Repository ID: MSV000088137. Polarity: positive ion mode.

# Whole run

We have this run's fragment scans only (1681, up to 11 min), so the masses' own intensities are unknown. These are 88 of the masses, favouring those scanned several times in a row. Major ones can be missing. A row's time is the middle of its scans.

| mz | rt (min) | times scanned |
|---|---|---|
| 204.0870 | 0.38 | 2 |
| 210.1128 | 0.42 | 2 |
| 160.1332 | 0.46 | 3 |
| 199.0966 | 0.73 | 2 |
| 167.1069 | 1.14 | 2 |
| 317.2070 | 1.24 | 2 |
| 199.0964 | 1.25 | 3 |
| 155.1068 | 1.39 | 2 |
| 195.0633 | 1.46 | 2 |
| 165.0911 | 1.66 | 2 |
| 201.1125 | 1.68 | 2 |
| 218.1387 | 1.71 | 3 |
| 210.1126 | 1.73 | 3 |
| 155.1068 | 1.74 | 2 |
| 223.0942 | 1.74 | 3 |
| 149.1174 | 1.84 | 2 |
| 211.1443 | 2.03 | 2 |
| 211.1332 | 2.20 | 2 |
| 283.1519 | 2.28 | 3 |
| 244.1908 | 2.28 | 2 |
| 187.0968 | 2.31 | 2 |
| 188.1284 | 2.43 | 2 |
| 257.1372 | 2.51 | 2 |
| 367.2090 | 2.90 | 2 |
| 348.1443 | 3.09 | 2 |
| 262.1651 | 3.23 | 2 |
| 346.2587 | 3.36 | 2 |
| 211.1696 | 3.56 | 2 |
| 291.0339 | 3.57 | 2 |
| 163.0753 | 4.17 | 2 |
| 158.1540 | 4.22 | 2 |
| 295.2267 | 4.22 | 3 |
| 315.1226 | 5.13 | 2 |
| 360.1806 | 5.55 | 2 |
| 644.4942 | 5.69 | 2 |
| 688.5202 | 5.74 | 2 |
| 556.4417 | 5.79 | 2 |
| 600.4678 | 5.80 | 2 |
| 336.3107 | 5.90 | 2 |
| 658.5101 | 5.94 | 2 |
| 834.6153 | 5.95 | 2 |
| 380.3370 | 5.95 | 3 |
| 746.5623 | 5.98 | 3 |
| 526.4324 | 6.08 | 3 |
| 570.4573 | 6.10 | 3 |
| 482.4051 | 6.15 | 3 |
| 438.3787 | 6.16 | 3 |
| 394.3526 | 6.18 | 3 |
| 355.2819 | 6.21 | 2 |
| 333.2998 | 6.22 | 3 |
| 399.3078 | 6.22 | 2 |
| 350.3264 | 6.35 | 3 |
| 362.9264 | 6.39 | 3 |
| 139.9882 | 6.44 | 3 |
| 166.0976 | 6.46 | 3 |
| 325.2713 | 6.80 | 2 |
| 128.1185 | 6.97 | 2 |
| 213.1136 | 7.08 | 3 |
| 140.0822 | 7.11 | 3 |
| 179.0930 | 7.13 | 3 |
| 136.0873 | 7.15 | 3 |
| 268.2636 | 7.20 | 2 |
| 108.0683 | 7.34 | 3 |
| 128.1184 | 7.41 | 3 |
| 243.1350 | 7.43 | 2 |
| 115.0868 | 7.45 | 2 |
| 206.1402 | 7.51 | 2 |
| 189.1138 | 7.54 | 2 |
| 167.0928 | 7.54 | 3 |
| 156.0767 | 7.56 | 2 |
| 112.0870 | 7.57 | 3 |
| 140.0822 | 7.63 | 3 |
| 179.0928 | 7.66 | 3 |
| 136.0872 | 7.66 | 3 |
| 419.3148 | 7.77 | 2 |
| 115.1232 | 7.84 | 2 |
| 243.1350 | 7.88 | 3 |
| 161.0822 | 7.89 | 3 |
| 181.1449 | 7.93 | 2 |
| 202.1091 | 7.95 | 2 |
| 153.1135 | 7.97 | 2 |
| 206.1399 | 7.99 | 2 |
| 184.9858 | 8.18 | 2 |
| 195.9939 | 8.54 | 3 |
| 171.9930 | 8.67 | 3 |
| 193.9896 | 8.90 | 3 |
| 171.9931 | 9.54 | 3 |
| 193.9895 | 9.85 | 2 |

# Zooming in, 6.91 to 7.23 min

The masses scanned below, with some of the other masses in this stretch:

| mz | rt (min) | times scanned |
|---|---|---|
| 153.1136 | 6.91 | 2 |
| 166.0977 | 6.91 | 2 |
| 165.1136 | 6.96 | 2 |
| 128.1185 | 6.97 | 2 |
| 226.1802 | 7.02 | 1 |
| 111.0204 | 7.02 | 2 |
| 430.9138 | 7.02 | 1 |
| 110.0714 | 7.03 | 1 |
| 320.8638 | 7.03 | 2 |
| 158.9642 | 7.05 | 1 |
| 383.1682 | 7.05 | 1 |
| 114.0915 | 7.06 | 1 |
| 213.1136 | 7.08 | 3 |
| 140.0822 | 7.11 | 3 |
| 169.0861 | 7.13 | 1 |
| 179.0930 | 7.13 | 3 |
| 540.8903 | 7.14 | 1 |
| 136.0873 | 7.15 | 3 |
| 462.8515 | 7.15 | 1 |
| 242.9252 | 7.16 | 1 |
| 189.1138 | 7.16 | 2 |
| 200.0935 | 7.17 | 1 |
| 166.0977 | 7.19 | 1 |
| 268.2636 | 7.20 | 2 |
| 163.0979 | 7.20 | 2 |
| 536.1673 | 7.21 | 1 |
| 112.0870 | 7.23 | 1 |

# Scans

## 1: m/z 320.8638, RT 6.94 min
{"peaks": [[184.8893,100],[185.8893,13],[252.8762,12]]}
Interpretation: Likely inorganic or metal-containing ion.

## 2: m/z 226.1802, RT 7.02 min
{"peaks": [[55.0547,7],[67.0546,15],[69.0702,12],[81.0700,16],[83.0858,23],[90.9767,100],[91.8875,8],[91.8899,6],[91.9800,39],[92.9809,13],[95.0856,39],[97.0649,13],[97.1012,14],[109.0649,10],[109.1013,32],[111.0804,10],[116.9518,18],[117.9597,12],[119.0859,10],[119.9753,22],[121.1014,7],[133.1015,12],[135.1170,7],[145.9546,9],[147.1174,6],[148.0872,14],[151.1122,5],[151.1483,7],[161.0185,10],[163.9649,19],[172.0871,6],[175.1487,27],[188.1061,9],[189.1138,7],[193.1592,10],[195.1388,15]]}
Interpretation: Tentative composition C13H24NO2+. This scan alone may not settle the call.

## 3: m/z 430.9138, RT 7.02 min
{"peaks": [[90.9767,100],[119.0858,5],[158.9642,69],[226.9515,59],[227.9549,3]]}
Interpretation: Likely salt cluster ion.

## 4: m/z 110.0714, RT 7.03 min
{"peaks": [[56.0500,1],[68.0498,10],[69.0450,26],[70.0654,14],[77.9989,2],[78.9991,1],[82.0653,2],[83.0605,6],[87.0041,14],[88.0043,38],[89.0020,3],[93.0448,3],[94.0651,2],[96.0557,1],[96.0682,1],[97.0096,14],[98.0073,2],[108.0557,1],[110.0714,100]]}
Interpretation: The ion is C5H8N3+.

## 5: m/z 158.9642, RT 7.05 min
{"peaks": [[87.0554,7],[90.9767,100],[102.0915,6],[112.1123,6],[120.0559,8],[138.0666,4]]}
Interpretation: No annotation.

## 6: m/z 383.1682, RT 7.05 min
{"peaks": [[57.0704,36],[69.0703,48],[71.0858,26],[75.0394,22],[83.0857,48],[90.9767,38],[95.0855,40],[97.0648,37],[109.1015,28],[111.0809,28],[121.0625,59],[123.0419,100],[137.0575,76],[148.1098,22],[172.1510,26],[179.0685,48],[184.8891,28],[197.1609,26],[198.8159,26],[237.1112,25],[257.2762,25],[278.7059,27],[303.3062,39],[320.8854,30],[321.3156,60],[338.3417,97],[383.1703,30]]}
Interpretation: Losses from the precursor: C6H10O4 to 237.1112. By mass alone: 111.0809 C7H11O+, 109.1015 C8H13+, 97.0648 C6H9O+, 95.0855 C7H11+, 83.0857 C6H11+, 71.0858 C5H11+, 69.0703 C5H9+, 57.0704 C4H9+.

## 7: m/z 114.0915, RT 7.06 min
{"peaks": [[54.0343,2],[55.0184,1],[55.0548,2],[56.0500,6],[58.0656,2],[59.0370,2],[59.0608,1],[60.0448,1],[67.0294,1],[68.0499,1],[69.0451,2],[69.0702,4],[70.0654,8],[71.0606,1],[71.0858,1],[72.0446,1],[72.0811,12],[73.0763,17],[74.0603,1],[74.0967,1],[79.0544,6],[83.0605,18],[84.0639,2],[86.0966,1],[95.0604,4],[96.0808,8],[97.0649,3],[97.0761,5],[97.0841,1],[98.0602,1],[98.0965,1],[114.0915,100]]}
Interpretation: Ion C6H12NO+, likely [M+H]+ of C6H11NO; structure open.
Fragment ions: 54.0343 = C3H4N+ | 55.0548 = C4H7+ | 56.0500 = C3H6N+ | 58.0656 = C3H8N+ | 60.0448 = C2H6NO+ | 68.0499 = C4H6N+ | 69.0702 = C5H9+ | 70.0654 = C4H8N+ | 72.0811 = C4H10N+ | 74.0603 = C3H8NO+ | 79.0544 = C6H7+ | 86.0966 = C5H12N+ | 96.0808 = C6H10N+ | 97.0649 = C6H9O+ | 98.0602 = C5H8NO+ | 114.0915 = C6H12NO+ (precursor)

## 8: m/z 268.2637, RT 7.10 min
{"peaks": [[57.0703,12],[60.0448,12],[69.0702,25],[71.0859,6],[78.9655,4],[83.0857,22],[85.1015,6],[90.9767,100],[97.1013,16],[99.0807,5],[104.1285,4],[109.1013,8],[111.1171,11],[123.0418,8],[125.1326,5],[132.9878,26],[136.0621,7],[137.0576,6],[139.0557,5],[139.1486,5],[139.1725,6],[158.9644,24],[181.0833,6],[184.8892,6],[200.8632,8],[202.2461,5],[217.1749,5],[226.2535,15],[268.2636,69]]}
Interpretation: Tentative composition C17H34NO+.

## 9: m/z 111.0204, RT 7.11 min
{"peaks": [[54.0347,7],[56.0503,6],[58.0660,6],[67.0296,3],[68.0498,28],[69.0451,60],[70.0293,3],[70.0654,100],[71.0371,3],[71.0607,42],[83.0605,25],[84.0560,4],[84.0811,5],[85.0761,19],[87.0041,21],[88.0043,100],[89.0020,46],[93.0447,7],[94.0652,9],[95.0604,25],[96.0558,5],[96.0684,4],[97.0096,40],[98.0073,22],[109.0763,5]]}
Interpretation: Unknown.

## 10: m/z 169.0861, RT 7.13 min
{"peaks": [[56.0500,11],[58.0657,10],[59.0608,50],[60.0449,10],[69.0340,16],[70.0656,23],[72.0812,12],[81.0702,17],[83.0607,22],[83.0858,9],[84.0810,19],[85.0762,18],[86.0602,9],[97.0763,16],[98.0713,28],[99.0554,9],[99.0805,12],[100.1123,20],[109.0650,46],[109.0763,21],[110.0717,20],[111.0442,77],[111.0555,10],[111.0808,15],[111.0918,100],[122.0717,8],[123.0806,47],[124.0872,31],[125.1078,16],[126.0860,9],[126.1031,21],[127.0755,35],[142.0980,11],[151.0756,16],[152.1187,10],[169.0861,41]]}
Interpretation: Losses from the precursor: H2O to 151.0756, C2H2O to 127.0755, CH2O2 to 123.0806, C2H4O2 to 109.0650. By mass alone: 151.0756 C9H11O2+, 127.0755 C7H11O2+, 124.0872 C6H10N3+, 123.0806 C8H11O+, 122.0717 C6H8N3+, 111.0918 C6H11N2+, 111.0808 C7H11O+, 111.0555 C5H7N2O+, 111.0442 C6H7O2+, 110.0717 C5H8N3+, 109.0763 C6H9N2+, 109.0650 C7H9O+, 99.0805 C6H11O+, 99.0554 C4H7N2O+, 98.0713 C4H8N3+, 97.0763 C5H9N2+, 83.0858 C6H11+, 81.0702 C6H9+, 69.0340 C4H5O+, 60.0449 C2H6NO+, 59.0608 C2H7N2+, 58.0657 C3H8N+. Commonly read as 110.0717 (histidine immonium), though other structures fit.

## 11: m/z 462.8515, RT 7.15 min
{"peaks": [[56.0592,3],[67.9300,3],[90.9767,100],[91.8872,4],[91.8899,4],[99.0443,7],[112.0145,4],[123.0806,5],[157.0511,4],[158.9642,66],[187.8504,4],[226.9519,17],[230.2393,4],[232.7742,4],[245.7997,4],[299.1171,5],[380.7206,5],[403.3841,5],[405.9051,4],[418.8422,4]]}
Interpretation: Reads as salt cluster ion (C4H8O10Cl2Na6K+).

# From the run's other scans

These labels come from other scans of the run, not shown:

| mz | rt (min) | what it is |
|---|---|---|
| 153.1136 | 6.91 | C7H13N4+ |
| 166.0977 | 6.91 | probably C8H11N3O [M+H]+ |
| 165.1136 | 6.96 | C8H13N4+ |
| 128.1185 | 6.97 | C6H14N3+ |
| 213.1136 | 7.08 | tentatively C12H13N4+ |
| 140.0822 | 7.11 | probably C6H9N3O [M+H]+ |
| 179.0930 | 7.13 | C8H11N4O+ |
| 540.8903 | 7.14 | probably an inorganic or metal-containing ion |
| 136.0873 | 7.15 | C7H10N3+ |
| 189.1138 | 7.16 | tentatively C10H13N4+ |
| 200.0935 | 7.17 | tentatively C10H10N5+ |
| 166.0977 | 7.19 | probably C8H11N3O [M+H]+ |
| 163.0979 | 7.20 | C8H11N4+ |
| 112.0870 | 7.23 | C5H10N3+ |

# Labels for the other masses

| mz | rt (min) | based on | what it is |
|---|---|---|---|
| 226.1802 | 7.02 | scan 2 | tentatively C13H24NO2+ |
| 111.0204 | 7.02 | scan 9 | unknown |
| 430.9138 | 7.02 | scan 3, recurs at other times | probably a salt cluster ion (perhaps background, or a peak's tail) |
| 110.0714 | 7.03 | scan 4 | probably C5H8N3+ |
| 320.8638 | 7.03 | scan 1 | probably an inorganic or metal-containing ion |
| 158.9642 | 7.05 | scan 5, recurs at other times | unknown (perhaps background, or a peak's tail) |
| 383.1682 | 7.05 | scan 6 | unknown |
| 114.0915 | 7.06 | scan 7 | probably C6H11NO [M+H]+ |
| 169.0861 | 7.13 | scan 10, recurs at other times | unknown (perhaps background, or a peak's tail) |
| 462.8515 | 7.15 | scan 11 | probably a salt cluster ion |
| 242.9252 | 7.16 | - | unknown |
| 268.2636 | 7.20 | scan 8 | tentatively C17H34NO+ |
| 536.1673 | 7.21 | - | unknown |